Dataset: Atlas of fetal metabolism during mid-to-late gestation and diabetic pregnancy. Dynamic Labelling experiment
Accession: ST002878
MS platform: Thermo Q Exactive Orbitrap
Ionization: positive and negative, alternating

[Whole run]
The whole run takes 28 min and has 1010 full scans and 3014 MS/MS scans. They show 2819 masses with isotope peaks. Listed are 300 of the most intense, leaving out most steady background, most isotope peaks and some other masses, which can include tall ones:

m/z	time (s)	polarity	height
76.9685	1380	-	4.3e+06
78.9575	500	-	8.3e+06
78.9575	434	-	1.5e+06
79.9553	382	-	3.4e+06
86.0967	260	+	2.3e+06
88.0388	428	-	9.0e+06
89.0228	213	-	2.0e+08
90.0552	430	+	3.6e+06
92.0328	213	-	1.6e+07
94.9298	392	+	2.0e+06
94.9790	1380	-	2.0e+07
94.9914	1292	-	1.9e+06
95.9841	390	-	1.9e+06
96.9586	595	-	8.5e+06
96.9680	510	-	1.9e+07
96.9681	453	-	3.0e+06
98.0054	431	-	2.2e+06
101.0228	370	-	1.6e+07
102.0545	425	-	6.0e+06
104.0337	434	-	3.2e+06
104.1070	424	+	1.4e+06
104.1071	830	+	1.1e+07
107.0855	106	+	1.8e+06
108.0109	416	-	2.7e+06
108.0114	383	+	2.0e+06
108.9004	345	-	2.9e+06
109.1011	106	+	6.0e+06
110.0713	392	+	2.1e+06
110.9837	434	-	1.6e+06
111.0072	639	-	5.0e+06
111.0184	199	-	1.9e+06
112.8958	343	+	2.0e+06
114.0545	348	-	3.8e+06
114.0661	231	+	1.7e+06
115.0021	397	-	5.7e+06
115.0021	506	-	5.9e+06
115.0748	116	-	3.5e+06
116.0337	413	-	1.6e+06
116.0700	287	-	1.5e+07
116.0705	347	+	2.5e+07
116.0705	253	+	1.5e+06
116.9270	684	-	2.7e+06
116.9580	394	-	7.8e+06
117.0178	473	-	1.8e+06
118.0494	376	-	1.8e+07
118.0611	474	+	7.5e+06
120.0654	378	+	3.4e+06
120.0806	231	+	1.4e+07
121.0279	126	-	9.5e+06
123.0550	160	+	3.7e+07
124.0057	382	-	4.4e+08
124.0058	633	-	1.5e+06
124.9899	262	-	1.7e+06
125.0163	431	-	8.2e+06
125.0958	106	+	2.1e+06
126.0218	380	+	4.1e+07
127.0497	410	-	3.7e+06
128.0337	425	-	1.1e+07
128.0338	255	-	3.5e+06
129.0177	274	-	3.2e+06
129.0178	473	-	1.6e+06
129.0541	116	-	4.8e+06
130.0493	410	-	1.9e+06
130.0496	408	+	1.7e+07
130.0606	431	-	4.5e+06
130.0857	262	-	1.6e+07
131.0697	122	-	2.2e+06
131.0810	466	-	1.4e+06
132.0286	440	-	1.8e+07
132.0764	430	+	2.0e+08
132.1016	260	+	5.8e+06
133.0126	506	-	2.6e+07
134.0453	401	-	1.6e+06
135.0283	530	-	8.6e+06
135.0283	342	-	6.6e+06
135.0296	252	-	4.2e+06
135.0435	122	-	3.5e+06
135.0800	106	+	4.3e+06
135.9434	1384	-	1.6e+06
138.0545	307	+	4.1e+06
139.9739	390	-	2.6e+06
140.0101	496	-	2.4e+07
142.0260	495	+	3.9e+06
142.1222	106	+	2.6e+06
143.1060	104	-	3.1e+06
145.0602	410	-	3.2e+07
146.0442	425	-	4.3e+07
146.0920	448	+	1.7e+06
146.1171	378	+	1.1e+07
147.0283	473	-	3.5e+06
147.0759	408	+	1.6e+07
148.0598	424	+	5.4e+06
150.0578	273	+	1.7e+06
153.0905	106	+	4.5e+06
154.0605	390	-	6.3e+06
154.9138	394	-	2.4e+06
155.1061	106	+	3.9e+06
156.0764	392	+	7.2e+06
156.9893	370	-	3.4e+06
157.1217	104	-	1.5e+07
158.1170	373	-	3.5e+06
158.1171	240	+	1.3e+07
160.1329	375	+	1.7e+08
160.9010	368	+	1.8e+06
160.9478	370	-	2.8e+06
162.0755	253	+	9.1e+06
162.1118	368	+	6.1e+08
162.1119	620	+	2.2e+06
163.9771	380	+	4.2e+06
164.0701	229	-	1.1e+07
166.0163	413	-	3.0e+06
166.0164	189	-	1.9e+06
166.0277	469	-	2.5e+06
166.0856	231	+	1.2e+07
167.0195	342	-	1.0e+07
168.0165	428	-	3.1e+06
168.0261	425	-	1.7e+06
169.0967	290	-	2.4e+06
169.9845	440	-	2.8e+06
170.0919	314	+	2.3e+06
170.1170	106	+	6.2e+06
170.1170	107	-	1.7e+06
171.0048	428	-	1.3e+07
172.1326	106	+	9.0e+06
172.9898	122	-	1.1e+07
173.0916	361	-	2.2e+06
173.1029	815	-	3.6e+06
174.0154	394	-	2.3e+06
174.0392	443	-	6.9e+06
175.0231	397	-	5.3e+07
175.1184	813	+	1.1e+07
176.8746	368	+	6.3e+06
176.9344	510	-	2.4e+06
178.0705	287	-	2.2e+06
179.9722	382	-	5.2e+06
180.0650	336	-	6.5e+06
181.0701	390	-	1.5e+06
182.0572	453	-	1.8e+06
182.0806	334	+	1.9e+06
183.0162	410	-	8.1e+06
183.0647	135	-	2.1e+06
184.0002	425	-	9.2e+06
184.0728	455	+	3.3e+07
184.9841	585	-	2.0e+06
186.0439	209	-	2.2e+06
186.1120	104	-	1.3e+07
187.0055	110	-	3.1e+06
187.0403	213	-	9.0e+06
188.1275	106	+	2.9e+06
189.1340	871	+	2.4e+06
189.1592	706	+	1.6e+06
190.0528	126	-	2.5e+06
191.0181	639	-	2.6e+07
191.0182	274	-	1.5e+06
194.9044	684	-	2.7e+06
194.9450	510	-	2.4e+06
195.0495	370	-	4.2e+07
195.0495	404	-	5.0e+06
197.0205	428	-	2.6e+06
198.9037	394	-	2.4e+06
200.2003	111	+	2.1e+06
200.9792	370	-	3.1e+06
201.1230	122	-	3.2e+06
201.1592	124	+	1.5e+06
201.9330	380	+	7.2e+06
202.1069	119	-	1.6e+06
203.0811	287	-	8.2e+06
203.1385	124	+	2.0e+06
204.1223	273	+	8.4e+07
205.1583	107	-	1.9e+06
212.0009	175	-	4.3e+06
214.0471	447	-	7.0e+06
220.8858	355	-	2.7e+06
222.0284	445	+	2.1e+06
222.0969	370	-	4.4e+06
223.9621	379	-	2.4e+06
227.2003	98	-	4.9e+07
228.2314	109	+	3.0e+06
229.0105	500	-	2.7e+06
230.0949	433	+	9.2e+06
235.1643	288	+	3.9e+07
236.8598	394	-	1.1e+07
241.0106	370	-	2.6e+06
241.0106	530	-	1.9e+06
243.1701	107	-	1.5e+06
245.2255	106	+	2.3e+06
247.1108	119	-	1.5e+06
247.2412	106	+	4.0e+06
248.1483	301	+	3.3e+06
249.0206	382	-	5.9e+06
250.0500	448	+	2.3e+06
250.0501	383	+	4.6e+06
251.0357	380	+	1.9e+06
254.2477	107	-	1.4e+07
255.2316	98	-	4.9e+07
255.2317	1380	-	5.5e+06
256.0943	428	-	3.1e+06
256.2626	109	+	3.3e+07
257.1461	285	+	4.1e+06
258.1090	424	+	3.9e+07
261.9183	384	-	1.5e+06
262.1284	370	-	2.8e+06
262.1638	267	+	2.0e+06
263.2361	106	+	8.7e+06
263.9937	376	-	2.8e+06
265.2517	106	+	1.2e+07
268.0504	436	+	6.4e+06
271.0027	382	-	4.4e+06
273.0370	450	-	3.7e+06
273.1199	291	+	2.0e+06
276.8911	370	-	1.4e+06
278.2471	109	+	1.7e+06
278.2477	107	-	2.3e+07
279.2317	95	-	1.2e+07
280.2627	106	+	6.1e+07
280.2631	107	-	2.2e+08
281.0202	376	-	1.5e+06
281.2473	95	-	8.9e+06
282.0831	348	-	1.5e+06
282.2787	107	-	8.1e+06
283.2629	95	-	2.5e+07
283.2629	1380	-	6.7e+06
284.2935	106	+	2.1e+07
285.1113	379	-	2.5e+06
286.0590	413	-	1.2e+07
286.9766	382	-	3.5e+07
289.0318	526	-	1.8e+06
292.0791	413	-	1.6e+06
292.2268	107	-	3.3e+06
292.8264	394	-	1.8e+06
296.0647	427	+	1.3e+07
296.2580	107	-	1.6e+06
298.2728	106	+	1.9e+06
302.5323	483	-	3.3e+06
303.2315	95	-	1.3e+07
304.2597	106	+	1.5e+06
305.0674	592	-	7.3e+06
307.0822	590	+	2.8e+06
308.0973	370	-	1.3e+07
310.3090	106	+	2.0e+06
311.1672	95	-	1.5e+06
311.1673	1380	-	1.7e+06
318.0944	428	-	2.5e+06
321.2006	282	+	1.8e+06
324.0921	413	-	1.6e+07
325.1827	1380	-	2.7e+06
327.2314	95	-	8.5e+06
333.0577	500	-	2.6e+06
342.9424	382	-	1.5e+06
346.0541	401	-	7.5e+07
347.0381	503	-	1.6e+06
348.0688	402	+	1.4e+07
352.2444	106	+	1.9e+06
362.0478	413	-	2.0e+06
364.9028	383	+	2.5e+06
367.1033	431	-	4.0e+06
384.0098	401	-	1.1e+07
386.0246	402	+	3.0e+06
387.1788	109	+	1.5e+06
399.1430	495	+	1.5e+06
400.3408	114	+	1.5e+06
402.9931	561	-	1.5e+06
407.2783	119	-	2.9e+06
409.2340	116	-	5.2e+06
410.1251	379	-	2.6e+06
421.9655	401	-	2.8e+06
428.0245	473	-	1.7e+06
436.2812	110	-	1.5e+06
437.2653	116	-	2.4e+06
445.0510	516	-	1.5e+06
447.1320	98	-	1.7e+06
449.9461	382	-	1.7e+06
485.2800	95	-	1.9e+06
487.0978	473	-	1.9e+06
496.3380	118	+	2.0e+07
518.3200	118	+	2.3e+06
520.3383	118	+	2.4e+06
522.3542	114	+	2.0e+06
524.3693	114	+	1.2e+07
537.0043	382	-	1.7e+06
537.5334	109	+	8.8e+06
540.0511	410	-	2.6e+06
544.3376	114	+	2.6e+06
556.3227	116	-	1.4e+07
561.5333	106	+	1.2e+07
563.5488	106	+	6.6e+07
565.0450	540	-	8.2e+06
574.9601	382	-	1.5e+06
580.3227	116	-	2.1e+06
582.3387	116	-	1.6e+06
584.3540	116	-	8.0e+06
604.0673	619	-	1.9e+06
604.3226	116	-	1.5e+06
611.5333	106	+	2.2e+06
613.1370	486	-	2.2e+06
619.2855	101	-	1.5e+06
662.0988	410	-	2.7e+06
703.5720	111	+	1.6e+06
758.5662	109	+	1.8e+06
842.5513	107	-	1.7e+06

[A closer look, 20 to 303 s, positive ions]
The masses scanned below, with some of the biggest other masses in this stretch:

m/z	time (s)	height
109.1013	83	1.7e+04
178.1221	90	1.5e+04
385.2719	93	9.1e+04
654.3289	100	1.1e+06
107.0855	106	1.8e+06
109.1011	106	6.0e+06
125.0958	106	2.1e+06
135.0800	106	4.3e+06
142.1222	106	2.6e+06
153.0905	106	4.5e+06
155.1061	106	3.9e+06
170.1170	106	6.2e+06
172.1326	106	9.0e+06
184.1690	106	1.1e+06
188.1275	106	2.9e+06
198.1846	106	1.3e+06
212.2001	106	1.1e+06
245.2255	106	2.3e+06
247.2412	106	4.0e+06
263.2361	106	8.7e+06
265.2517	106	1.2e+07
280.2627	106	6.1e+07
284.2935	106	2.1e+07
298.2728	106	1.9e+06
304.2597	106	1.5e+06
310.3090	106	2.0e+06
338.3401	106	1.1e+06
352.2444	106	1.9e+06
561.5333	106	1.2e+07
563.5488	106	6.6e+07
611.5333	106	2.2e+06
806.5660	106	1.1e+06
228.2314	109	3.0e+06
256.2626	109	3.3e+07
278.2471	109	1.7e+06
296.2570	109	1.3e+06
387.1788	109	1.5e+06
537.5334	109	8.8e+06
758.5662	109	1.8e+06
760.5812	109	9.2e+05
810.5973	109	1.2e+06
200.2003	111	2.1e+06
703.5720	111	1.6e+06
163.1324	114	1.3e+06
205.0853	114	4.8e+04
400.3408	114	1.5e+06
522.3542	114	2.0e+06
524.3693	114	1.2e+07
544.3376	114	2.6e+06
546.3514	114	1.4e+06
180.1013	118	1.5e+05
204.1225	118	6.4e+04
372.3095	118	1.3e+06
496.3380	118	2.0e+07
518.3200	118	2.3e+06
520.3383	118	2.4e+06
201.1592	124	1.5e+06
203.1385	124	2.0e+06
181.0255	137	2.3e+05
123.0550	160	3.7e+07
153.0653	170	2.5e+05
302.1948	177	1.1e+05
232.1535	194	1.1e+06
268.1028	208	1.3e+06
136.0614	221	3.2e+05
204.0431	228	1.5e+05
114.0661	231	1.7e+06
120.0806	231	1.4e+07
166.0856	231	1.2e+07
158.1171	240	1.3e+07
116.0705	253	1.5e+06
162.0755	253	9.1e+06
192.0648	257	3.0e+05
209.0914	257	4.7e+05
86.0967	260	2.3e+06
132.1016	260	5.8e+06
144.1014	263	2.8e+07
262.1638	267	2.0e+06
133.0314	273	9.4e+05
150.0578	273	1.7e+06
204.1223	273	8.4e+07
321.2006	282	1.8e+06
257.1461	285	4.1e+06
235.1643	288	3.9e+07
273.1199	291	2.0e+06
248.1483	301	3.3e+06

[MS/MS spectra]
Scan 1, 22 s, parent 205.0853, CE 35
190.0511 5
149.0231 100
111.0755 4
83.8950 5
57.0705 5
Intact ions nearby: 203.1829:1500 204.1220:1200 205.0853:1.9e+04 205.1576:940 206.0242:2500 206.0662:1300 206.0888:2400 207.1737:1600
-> Composition C12H13O3+; not identified further. Estimated probability 1.00.
Chance of each structure for C12H14O4 [M+H-H2O]+:
  Diethyl phthalate, CCOC(=O)c1ccccc1C(=O)OCC 0.27
  Monobutyl phthalate, CCCCOC(=O)c1ccccc1C(=O)O 0.07
  not listed 0.66
Peak assignments:
  m/z 57.0705 C4H9+
  m/z 149.0231 C8H5O3+ (C4H8 lost)

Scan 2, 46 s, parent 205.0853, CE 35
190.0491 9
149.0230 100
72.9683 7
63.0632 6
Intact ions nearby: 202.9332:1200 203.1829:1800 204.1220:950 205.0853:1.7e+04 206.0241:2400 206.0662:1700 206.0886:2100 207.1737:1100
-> Composition C12H13O3+; not identified further. Estimated probability 1.00.
Chance of each structure for C12H14O4 [M+H-H2O]+:
  Diethyl phthalate, CCOC(=O)c1ccccc1C(=O)OCC 0.27
  not listed 0.73
Peak assignments:
  m/z 149.0230 C8H5O3+ (C4H8 lost)

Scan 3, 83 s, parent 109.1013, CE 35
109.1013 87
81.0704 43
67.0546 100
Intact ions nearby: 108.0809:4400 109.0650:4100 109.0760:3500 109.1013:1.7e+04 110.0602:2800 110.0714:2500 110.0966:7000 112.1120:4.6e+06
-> Composition C8H13+; not identified further. Estimated probability 1.00.
Peak assignments:
  m/z 67.0546 C5H7+ (C3H6 lost)
  m/z 81.0704 C6H9+ (C2H4 lost)
  m/z 109.1013 C8H13+ (precursor)

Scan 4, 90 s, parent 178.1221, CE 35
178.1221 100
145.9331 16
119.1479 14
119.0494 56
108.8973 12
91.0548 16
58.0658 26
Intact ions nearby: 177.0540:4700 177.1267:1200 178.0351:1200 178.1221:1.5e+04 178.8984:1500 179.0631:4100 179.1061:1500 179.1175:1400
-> Composition C11H16NO+; not identified further. Estimated probability 1.00.
Chance of each structure for C11H16NO [M]+:
  (3-formylphenyl)methyl-trimethylazanium, C[N+](C)(C)Cc1cccc(C=O)c1 0.34
  (2-formylphenyl)methyl-trimethylazanium, C[N+](C)(C)Cc1ccccc1C=O 0.27
  trimethyl(phenacyl)azanium, C[N+](C)(C)CC(=O)c1ccccc1 0.16
  (4-formylphenyl)methyl-trimethylazanium, C[N+](C)(C)Cc1ccc(C=O)cc1 0.04
  not listed 0.19
Peak assignments:
  m/z 58.0658 C3H8N+
  m/z 91.0548 C7H7+ (C4H9NO lost)
  m/z 119.0494 C8H7O+ (C3H9N lost)
  m/z 178.1221 C11H16NO+ (precursor)

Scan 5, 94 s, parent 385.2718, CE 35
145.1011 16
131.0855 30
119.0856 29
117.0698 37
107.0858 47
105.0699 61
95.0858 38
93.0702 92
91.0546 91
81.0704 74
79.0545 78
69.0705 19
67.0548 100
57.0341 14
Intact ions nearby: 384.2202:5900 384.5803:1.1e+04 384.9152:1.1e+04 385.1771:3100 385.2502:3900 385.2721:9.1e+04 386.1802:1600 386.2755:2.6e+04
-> Composition C25H37O3+; not identified further. Estimated probability 0.99.
Peak assignments:
  m/z 57.0341 C3H5O+
  m/z 67.0548 C5H7+
  m/z 69.0705 C5H9+
  m/z 79.0545 C6H7+
  m/z 81.0704 C6H9+
  m/z 91.0546 C7H7+
  m/z 93.0702 C7H9+
  m/z 95.0858 C7H11+
  m/z 105.0699 C8H9+
  m/z 107.0858 C8H11+
  m/z 117.0698 C9H9+
  m/z 119.0856 C9H11+
  m/z 131.0855 C10H11+
  m/z 145.1011 C11H13+

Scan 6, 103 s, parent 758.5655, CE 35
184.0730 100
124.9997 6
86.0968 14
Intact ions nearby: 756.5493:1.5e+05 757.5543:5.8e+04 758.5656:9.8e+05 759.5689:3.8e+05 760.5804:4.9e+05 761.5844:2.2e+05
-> PC 34:2, C42H80NO8P, [M+H]+; phosphatidylcholine by its class-specific fragments.
Peak assignments:
  m/z 86.0968 C5H12N+
  m/z 124.9997 C2H6O4P+
  m/z 184.0730 C5H15NO4P+

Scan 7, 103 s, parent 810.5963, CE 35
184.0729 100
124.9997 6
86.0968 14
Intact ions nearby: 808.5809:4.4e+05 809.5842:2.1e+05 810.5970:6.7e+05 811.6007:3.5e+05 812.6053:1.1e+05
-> PC 38:4, C46H84NO8P, [M+H]+; phosphatidylcholine by its class-specific fragments. Only the total of carbons and double bonds is known.
Peak assignments:
  m/z 86.0968 C5H12N+
  m/z 124.9997 C2H6O4P+
  m/z 184.0729 C5H15NO4P+

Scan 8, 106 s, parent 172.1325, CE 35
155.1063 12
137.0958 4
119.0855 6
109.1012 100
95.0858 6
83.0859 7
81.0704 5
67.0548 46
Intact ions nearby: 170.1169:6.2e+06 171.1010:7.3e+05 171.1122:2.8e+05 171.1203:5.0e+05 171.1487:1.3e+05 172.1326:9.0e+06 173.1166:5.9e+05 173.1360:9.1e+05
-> Ion C9H18NO2+, likely [M+NH4]+ of C9H14O2; structure open. Estimated probability 0.81.
Peak assignments:
  m/z 67.0548 C5H7+
  m/z 81.0704 C6H9+ (C3H9NO2 lost)
  m/z 83.0859 C6H11+ (C3H7NO2 lost)
  m/z 95.0858 C7H11+ (C2H7NO2 lost)
  m/z 109.1012 C8H13+ (CH5NO2 lost)
  m/z 119.0855 C9H11+ (2 H2O + NH3 lost)
  m/z 137.0958 C9H13O+ (H2O + NH3 lost)
  m/z 155.1063 C9H15O2+ (NH3 lost)

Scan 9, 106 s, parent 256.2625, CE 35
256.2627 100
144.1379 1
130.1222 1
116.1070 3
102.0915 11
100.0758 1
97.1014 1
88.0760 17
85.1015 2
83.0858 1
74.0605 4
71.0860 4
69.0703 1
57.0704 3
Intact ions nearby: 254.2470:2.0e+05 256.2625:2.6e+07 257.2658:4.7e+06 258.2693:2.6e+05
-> Putatively Palmitamide (C16H33NO, [M+H]+): CCCCCCCCCCCCCCCC(N)=O In shorthand, FA 16:0 amide. Branching and double-bond position are not determined by this spectrum.
Peak assignments:
  m/z 57.0704 C4H9+
  m/z 69.0703 C5H9+
  m/z 71.0860 C5H11+
  m/z 74.0605 C3H8NO+
  m/z 83.0858 C6H11+
  m/z 85.1015 C6H13+
  m/z 88.0760 C4H10NO+
  m/z 97.1014 C7H13+
  m/z 100.0758 C5H10NO+
  m/z 102.0915 C5H12NO+
  m/z 116.1070 C6H14NO+
  m/z 130.1222 C7H16NO+
  m/z 144.1379 C8H18NO+
  m/z 256.2627 C16H34NO+ (precursor)

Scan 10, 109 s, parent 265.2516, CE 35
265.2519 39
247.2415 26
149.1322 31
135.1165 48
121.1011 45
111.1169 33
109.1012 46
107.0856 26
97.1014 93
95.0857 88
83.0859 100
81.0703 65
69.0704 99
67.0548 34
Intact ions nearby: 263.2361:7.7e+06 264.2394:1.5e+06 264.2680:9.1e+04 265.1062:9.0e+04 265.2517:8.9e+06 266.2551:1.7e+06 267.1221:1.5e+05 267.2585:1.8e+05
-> Composition C18H33O+; not identified further. Estimated probability 1.00. Class: Fatty Acyls.
Peak assignments:
  m/z 67.0548 C5H7+
  m/z 69.0704 C5H9+
  m/z 81.0703 C6H9+
  m/z 83.0859 C6H11+
  m/z 95.0857 C7H11+
  m/z 97.1014 C7H13+
  m/z 107.0856 C8H11+
  m/z 109.1012 C8H13+
  m/z 111.1169 C8H15+
  m/z 121.1011 C9H13+
  m/z 135.1165 C10H15+
  m/z 149.1322 C11H17+
  m/z 247.2415 C18H31+ (H2O lost)
  m/z 265.2519 C18H33O+ (precursor)

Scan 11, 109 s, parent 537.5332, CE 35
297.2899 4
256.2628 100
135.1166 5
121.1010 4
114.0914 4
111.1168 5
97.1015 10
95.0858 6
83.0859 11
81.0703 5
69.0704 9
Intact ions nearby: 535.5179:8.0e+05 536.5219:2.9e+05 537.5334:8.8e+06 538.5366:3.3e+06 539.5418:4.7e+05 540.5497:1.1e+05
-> Composition C34H69N2O2+; not identified further. Estimated probability 0.90.
Peak assignments:
  m/z 69.0704 C5H9+
  m/z 81.0703 C6H9+
  m/z 83.0859 C6H11+
  m/z 95.0858 C7H11+
  m/z 97.1015 C7H13+
  m/z 111.1168 C8H15+
  m/z 114.0914 C6H12NO+
  m/z 121.1010 C9H13+
  m/z 135.1166 C10H15+
  m/z 256.2628 C16H34NO+
  m/z 297.2899 C18H37N2O+

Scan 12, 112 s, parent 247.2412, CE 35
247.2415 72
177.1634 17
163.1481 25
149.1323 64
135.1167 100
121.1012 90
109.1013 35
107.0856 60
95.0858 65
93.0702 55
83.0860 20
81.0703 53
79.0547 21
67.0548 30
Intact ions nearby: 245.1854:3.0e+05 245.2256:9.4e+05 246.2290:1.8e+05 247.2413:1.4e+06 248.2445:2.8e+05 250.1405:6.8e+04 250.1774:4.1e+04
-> Elutes with scan 10, whose fragments include this mass, so it may be a piece broken off in the ion source. Without that clue: Composition C18H31+; not identified further. Estimated probability 1.00.
Peak assignments:
  m/z 67.0548 C5H7+
  m/z 79.0547 C6H7+
  m/z 81.0703 C6H9+
  m/z 83.0860 C6H11+
  m/z 93.0702 C7H9+
  m/z 95.0858 C7H11+
  m/z 107.0856 C8H11+
  m/z 109.1013 C8H13+
  m/z 121.1012 C9H13+
  m/z 135.1167 C10H15+
  m/z 149.1323 C11H17+ (C7H14 lost)
  m/z 163.1481 C12H19+ (C6H12 lost)
  m/z 177.1634 C13H21+ (C5H10 lost)
  m/z 247.2415 C18H31+ (precursor)

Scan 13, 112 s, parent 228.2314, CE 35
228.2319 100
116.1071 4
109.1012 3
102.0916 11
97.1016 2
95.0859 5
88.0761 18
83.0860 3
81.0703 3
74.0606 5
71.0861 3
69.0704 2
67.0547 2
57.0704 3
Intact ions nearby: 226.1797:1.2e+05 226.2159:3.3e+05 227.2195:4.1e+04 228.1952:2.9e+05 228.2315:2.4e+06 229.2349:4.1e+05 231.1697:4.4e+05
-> [M+H]+ of C14H29NO: Tetradecanamide, CCCCCCCCCCCCCC(N)=O, or an isomer much like it. Estimated probability 0.91.
Peak assignments:
  m/z 57.0704 C4H9+
  m/z 67.0547 C5H7+
  m/z 69.0704 C5H9+
  m/z 71.0861 C5H11+
  m/z 74.0606 C3H8NO+
  m/z 81.0703 C6H9+
  m/z 83.0860 C6H11+
  m/z 88.0761 C4H10NO+
  m/z 95.0859 C7H11+
  m/z 97.1016 C7H13+
  m/z 102.0916 C5H12NO+
  m/z 109.1012 C8H13+
  m/z 116.1071 C6H14NO+
  m/z 228.2319 C14H30NO+ (precursor)

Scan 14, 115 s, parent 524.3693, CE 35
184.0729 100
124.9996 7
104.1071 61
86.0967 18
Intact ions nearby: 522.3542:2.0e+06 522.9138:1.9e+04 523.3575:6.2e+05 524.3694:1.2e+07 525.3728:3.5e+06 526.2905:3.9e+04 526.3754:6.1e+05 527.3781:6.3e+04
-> lysophosphatidylcholine; LPC 18:0; C26H54NO7P; [M+H]+.
Peak assignments:
  m/z 86.0967 C5H12N+
  m/z 104.1071 C5H14NO+
  m/z 124.9996 C2H6O4P+
  m/z 184.0729 C5H15NO4P+

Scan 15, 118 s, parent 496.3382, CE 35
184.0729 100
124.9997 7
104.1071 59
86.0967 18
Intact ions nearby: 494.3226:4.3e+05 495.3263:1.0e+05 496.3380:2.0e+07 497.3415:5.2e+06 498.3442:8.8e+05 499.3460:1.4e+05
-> Lipid: LPC 16:0 (C24H50NO7P, [M+H]+).
Peak assignments:
  m/z 86.0967 C5H12N+
  m/z 104.1071 C5H14NO+
  m/z 124.9997 C2H6O4P+
  m/z 184.0729 C5H15NO4P+

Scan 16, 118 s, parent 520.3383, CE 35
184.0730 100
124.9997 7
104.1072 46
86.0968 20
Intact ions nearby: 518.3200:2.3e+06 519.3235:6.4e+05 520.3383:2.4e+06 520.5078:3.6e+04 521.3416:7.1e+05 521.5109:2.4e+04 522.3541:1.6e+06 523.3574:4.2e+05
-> LPC 18:2, C26H50NO7P, [M+H]+; lysophosphatidylcholine by its class-specific fragments.
Peak assignments:
  m/z 86.0968 C5H12N+
  m/z 104.1072 C5H14NO+
  m/z 124.9997 C2H6O4P+
  m/z 184.0730 C5H15NO4P+

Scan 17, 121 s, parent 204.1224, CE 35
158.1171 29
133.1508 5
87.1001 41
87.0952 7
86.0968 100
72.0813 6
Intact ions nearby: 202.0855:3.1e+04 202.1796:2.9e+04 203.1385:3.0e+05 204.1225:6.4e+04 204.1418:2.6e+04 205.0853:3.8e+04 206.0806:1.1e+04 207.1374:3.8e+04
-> Composition C9H18NO4+; not identified further. Estimated probability 1.00.
Peak assignments:
  m/z 72.0813 C4H10N+
  m/z 86.0968 C5H12N+
  m/z 158.1171 C8H16NO2+ (CH2O2 lost)

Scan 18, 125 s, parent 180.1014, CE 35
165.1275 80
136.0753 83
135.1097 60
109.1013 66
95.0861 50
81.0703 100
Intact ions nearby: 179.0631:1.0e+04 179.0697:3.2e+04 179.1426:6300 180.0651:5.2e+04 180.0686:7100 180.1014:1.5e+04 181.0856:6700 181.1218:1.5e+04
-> Composition C10H14NO2+; not identified further. Estimated probability 0.93.
Chance of each structure for C10H13NO2 [M+H]+:
  4-azatricyclo[5.2.2.02,6]undecane-3,5-dione, O=C1NC(=O)C2C3CCC(CC3)C12 0.09
  2-(isocyanatomethyl)-5,5-dimethylcyclohex-2-en-1-one, CC1(C)CC=C(CN=C=O)C(=O)C1 0.04
  not listed 0.87
Peak assignments:
  m/z 81.0703 C6H9+ (C4H5NO2 lost)
  m/z 95.0861 C7H11+ (C3H3NO2 lost)
  m/z 109.1013 C8H13+ (C2HNO2 lost)
  m/z 136.0753 C8H10NO+ (C2H4O lost)

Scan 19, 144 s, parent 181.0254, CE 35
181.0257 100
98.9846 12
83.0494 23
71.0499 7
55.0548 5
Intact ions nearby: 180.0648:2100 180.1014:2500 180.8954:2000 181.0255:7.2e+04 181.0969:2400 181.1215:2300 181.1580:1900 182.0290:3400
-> Composition C5H10O5P+; not identified further. Estimated probability 0.96.
Chance of each structure for C5H9O5P [M+H]+:
  O=P12OCC(CO)(CO1)CO2 0.31
  O=P1(O)OCC2(COC2)CO1 (in silico) 0.06
  not listed 0.63
Peak assignments:
  m/z 55.0548 C4H7+
  m/z 71.0499 C4H7O+
  m/z 83.0494 C5H7O+ (H3PO4 lost)
  m/z 98.9846 H4O4P+ (C5H6O lost)
  m/z 181.0257 C5H10O5P+ (precursor)

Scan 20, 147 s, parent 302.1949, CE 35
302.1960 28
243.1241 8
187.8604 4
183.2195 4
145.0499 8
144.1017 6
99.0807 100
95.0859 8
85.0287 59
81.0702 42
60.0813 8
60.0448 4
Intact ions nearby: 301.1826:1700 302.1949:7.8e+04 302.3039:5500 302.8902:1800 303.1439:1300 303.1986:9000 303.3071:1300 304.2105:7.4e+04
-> acylcarnitine; CAR 8:1;O; C15H27NO5; [M+H]+.
Peak assignments:
  m/z 60.0448 C2H6NO+
  m/z 60.0813 C3H10N+
  m/z 81.0702 C6H9+
  m/z 85.0287 C4H5O2+
  m/z 95.0859 C7H11+
  m/z 99.0807 C6H11O+
  m/z 144.1017 C7H14NO2+
  m/z 145.0499 C6H9O4+
  m/z 243.1241 C12H19O5+ (C3H9N lost)
  m/z 302.1960 C15H28NO5+ (precursor)

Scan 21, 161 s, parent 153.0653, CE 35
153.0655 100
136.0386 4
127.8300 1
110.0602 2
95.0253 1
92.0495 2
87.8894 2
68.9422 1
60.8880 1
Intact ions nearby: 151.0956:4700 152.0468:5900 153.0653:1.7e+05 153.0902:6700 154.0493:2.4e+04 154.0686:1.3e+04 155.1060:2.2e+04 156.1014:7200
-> Ion C7H9N2O2+, likely [M+H]+ of C7H8N2O2; structure open. Estimated probability 0.96.
Chance of each structure for C7H8N2O2 [M+H]+:
  N1-Methyl-4-pyridone-3-carboxamide, Cn1ccc(=O)c(C(N)=O)c1 0.46
  not listed 0.54
Peak assignments:
  m/z 92.0495 C6H6N+ (CH3NO2 lost)
  m/z 110.0602 C6H8NO+ (HNCO lost)
  m/z 136.0386 C7H6NO2+ (NH3 lost)
  m/z 153.0655 C7H9N2O2+ (precursor)

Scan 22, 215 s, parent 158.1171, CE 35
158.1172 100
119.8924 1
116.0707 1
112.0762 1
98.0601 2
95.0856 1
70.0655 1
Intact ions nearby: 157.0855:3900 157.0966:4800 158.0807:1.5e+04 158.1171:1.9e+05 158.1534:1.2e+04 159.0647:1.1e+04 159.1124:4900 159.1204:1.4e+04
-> Ion C8H16NO2+, likely [M+H]+ of C8H15NO2; structure open. Estimated probability 0.95.
Peak assignments:
  m/z 70.0655 C4H8N+ (C4H8O2 lost)
  m/z 95.0856 C7H11+ (CH5NO2 lost)
  m/z 98.0601 C5H8NO+ (C3H8O lost)
  m/z 112.0762 C6H10NO+ (C2H6O lost)
  m/z 116.0707 C5H10NO2+ (C3H6 lost)
  m/z 158.1172 C8H16NO2+ (precursor)

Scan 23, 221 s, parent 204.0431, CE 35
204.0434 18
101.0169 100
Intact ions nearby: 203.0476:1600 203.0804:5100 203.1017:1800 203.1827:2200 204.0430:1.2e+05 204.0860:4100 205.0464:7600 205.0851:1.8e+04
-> Composition C6H10N3O3S+; not identified further. Estimated probability 0.95.
Peak assignments:
  m/z 101.0169 C3H5N2S+
  m/z 204.0434 C6H10N3O3S+ (precursor)

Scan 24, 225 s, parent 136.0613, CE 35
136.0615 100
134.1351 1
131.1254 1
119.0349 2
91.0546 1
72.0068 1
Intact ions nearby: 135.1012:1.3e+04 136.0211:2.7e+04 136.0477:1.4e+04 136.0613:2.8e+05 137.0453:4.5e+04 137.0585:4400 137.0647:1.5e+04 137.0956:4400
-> Composition C5H6N5+; not identified further.

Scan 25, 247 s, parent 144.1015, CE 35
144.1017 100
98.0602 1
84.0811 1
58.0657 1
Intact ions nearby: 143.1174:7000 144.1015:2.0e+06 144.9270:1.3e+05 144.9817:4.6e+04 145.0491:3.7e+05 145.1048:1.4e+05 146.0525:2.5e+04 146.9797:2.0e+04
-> Composition C7H14NO2+; not identified further. Estimated probability 1.00.
Peak assignments:
  m/z 58.0657 C3H8N+ (C4H6O2 lost)
  m/z 84.0811 C5H10N+ (C2H4O2 lost)
  m/z 98.0602 C5H8NO+ (C2H6O lost)
  m/z 144.1017 C7H14NO2+ (precursor)

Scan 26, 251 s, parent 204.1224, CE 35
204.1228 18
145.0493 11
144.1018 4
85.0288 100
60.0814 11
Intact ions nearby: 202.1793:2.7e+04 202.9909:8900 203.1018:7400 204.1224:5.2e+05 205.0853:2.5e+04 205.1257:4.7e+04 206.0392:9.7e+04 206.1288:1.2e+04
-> Composition C9H18NO4+; not identified further. Estimated probability 1.00.
Peak assignments:
  m/z 60.0814 C3H10N+
  m/z 85.0288 C4H5O2+
  m/z 144.1018 C7H14NO2+ (C2H4O2 lost)
  m/z 145.0493 C6H9O4+ (C3H9N lost)
  m/z 204.1228 C9H18NO4+ (precursor)

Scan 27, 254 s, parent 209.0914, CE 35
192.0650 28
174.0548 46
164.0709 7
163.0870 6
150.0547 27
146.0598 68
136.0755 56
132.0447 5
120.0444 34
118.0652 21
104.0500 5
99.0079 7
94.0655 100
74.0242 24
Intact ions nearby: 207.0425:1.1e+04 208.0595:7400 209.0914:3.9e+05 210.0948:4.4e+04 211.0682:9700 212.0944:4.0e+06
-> C10H12N2O3, seen as [M+H]+. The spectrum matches Kynurenine, Nc1ccccc1C(=O)CC(N)C(=O)O (MSI level 2). Regioisomers cannot be ruled out by MS2.
Peak assignments:
  m/z 74.0242 C2H4NO2+
  m/z 94.0655 C6H8N+ from *c1ccccc1N
  m/z 99.0079 C4H3O3+
  m/z 104.0500 C7H6N+
  m/z 118.0652 C8H8N+ (C2H5NO3 lost)
  m/z 120.0444 C7H6NO+ from *C(=O)c1ccccc1N
  m/z 132.0447 C8H6NO+ (C2H7NO2 lost)
  m/z 136.0755 C8H10NO+ from *CC(=O)c1ccccc1N
  m/z 146.0598 C9H8NO+ (CH5NO2 lost)
  m/z 150.0547 C8H8NO2+ (C2H5NO lost)
  m/z 163.0870 C9H11N2O+ (CH2O2 lost)
  m/z 164.0709 C9H10NO2+ (CH3NO lost)
  m/z 174.0548 C10H8NO2+ (H2O + NH3 lost)
  m/z 192.0650 C10H10NO3+ (NH3 lost)

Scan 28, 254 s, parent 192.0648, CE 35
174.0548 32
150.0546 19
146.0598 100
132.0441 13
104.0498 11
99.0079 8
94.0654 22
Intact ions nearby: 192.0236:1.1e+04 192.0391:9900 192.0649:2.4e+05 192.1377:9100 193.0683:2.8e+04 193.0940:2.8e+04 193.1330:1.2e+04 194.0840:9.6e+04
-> Comes out with scan 27, and together they fit one molecule, C10H12N2O3, as [M+H]+ there and [M+H-NH3]+ here. The ion is then C10H10NO3+.
Peak assignments:
  m/z 94.0654 C6H8N+ (C4H2O3 lost)
  m/z 99.0079 C4H3O3+ (C6H7N lost)
  m/z 104.0498 C7H6N+ (C3H4O3 lost)
  m/z 132.0441 C8H6NO+ (C2H4O2 lost)
  m/z 146.0598 C9H8NO+ (CH2O2 lost)
  m/z 150.0546 C8H8NO2+ (C2H2O lost)
  m/z 174.0548 C10H8NO2+ (H2O lost)

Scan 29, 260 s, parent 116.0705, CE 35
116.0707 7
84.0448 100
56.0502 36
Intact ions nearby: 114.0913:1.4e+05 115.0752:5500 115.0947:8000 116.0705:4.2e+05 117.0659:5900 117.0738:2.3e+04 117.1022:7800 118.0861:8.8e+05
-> Composition C5H10NO2+; not identified further. Possibly formed in the source. Estimated probability 0.95.
Peak assignments:
  m/z 56.0502 C3H6N+ (C2H4O2 lost)
  m/z 84.0448 C4H6NO+ (CH4O lost)
  m/z 116.0707 C5H10NO2+ (precursor)

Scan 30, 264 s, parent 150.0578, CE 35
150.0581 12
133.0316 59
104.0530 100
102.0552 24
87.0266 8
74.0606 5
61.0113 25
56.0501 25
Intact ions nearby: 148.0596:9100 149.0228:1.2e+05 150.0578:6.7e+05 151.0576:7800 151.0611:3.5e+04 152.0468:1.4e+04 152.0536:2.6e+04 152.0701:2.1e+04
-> [M+H]+, C5H11NO2S, CSCCC(N)C(=O)O, Methionine [level 2] No standard was run, so an isomer is possible.
Peak assignments:
  m/z 56.0501 C3H6N+ (C2H6O2S lost)
  m/z 61.0113 C2H5S+ (C3H7NO2 lost)
  m/z 74.0606 C3H8NO+ (C2H4OS lost)
  m/z 87.0266 C4H7S+ (CH5NO2 lost)
  m/z 102.0552 C4H8NO2+ (CH4S lost)
  m/z 104.0530 C4H10NS+ (CH2O2 lost)
  m/z 133.0316 C5H9O2S+ (NH3 lost)
  m/z 150.0581 C5H12NO2S+ (precursor)

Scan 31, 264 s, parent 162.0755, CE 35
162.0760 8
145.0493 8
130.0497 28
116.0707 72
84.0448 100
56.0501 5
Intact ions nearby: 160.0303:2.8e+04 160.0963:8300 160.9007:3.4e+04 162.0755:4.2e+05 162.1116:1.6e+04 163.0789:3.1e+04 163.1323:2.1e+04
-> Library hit: Glutamic acid gamma methyl ester; C6H11NO4; [M+H]+; NC(CCC(=O)OC)C(=O)O.
Peak assignments:
  m/z 56.0501 C3H6N+
  m/z 84.0448 C4H6NO+ (C2H6O3 lost)
  m/z 116.0707 C5H10NO2+ (CH2O2 lost)
  m/z 130.0497 C5H8NO3+ (CH4O lost)
  m/z 145.0493 C6H9O4+ (NH3 lost)
  m/z 162.0760 C6H12NO4+ (precursor)

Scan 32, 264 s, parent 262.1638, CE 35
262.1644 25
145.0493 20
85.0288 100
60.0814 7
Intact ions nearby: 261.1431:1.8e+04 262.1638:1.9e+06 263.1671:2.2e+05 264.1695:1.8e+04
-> [M+H]+ of CAR 5:0;O, C12H23NO5 (rule-based lipid annotation). Only the carbons, unsaturation and extra oxygens of the chain are known.
Peak assignments:
  m/z 60.0814 C3H10N+
  m/z 85.0288 C4H5O2+
  m/z 145.0493 C6H9O4+
  m/z 262.1644 C12H24NO5+ (precursor)

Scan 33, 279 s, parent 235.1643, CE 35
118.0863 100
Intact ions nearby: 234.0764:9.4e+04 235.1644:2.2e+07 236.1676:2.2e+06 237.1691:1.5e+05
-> Composition C10H23N2O4+; not identified further. Another ion of the same compound would help confirm this. Estimated probability 0.95.
Peak assignments:
  m/z 118.0863 C5H12NO2+

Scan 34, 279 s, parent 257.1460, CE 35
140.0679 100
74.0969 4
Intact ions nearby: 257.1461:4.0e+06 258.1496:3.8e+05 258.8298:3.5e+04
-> Comes out with scan 33, and the two masses fit one molecule, C10H22N2O4, as [M+H]+ there and [M+Na]+ here. So this ion is probably C10H22N2NaO4+.
Peak assignments:
  m/z 74.0969 C4H12N+
  m/z 140.0679 C5H11NNaO2+

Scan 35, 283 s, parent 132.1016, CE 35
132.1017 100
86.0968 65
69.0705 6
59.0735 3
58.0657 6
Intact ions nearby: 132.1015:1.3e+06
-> Ion C6H14NO2+, likely [M+H]+ of C6H13NO2; structure open. Estimated probability 0.99. Class: Carboxylic acids and derivatives.
Chance of each structure for C6H13NO2 [M+H]+:
  Isoleucine, CCC(C)C(N)C(=O)O 0.36
  not listed 0.64
Peak assignments:
  m/z 58.0657 C3H8N+ (C3H6O2 lost)
  m/z 69.0705 C5H9+ (CH5NO2 lost)
  m/z 86.0968 C5H12N+ (CH2O2 lost)
  m/z 132.1017 C6H14NO2+ (precursor)

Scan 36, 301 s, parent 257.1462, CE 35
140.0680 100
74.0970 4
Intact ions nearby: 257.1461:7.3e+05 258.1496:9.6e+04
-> This mass peaks at the same time as that of scan 33, and together they fit one molecule, C10H22N2O4, as [M+H]+ there and [M+Na]+ here. That would make the ion C10H22N2NaO4+.
Peak assignments:
  m/z 74.0970 C4H12N+
  m/z 140.0680 C5H11NNaO2+

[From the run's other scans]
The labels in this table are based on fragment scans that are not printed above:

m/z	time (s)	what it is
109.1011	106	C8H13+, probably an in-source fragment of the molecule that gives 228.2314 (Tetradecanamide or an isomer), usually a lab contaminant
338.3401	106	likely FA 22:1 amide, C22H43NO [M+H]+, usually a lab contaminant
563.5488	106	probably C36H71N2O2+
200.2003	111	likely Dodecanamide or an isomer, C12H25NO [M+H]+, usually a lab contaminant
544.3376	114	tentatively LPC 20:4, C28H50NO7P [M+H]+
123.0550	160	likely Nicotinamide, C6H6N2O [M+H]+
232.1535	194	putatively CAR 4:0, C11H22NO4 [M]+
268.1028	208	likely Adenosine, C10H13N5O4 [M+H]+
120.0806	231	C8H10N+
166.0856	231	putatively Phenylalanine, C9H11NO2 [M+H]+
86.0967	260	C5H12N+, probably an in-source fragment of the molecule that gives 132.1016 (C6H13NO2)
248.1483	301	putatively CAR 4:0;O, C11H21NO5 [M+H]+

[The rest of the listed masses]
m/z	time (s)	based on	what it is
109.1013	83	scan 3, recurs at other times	C8H13+ (perhaps background, or a peak's tail)
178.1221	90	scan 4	C11H16NO+
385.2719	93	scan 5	C25H37O3+
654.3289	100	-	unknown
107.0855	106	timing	probably an in-source fragment of the molecule that gives 265.2517 (C18H33O+)
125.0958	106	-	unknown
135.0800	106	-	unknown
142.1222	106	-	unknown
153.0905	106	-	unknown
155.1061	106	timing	probably [M+H]+ of the molecule that gives 172.1326 (C9H14O2)
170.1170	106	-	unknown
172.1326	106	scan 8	probably C9H14O2 [M+NH4]+
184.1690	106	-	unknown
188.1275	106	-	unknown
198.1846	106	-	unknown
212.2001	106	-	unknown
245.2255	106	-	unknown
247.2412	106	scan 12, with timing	C18H31+, probably an in-source fragment of the molecule that gives 265.2517 (C18H33O+)
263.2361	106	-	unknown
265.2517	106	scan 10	C18H33O+
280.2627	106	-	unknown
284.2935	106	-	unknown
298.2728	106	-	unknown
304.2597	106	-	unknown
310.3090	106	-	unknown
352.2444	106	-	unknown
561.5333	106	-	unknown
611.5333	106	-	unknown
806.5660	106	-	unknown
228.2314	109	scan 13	Tetradecanamide or an isomer, C14H29NO [M+H]+, usually a lab contaminant
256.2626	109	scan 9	putatively Palmitamide or an isomer, C16H33NO [M+H]+, usually a lab contaminant
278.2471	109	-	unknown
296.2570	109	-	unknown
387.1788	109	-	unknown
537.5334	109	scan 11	C34H69N2O2+
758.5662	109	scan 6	PC 34:2, C42H80NO8P [M+H]+
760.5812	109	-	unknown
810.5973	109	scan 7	PC 38:4, C46H84NO8P [M+H]+
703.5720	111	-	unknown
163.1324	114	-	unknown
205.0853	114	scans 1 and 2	C12H13O3+
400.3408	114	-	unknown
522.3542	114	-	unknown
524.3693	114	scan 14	LPC 18:0, C26H54NO7P [M+H]+
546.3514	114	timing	probably [M+Na]+ of the molecule that gives 524.3693 (LPC 18:0)
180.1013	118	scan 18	C10H14NO2+
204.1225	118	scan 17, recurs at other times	C9H18NO4+ (perhaps background, or a peak's tail)
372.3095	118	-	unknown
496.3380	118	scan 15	LPC 16:0, C24H50NO7P [M+H]+
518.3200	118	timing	probably [M+Na]+ of the molecule that gives 496.3380 (LPC 16:0)
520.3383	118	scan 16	LPC 18:2, C26H50NO7P [M+H]+
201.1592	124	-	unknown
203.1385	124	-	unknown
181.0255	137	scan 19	C5H10O5P+
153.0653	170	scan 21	probably C7H8N2O2 [M+H]+
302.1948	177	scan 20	CAR 8:1;O, C15H27NO5 [M+H]+
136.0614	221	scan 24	probably C5H6N5+
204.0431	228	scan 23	C6H10N3O3S+
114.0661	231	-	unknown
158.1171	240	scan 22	probably C8H15NO2 [M+H]+
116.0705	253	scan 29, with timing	C5H10NO2+, probably an in-source fragment of the molecule that gives 162.0755 (putatively Glutamic acid gamma methyl ester)
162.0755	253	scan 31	putatively Glutamic acid gamma methyl ester, C6H11NO4 [M+H]+
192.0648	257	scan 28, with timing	probably [M+H-NH3]+ of the molecule that gives 209.0914 (putatively Kynurenine)
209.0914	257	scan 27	putatively Kynurenine, C10H12N2O3 [M+H]+
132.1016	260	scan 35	probably C6H13NO2 [M+H]+
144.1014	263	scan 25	C7H14NO2+
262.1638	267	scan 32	CAR 5:0;O, C12H23NO5 [M+H]+
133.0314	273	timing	probably [M+H-NH3]+ of the molecule that gives 150.0578 (putatively Methionine)
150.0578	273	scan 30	putatively Methionine, C5H11NO2S [M+H]+
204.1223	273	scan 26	C9H18NO4+
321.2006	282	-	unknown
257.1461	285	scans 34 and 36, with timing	probably [M+Na]+ of the molecule that gives 235.1643 (C10H22N2O4)
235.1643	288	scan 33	probably C10H23N2O4+, which with 257.1461 and 273.1199 fits [M+H]+ of C10H22N2O4
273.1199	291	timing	probably [M+K]+ of the molecule that gives 235.1643 (C10H22N2O4)

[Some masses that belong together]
- At 106 s, 2 masses probably come from one molecule, C9H14O2: 172.1326 [M+NH4]+ and 155.1061 [M+H]+.
- At 109 s, 2 masses probably come from one molecule, Tetradecanamide or an isomer (C14H29NO), usually a lab contaminant: 228.2314 [M+H]+ and 109.1011 fragment.
- At 114 s, 2 masses probably come from one molecule, LPC 18:0 (C26H54NO7P): 524.3693 [M+H]+ and 546.3514 [M+Na]+.
- At 118 s, 2 masses probably come from one molecule, LPC 16:0 (C24H50NO7P): 496.3380 [M+H]+ and 518.3200 [M+Na]+.
- At 253 s, 2 masses probably come from one molecule, putatively Glutamic acid gamma methyl ester (C6H11NO4): 162.0755 [M+H]+ and 116.0705 fragment.
- At 257 s, 2 masses probably come from one molecule, putatively Kynurenine (C10H12N2O3): 209.0914 [M+H]+ and 192.0648 [M+H-NH3]+.
- At 260 s, 2 masses probably come from one molecule, C6H13NO2: 132.1016 [M+H]+ and 86.0967 fragment.
- At 273 s, 2 masses probably come from one molecule, putatively Methionine (C5H11NO2S): 150.0578 [M+H]+ and 133.0314 [M+H-NH3]+.
- At 288 s, 3 masses probably come from one molecule, C10H22N2O4: 235.1643 [M+H]+, 257.1461 [M+Na]+ and 273.1199 [M+K]+.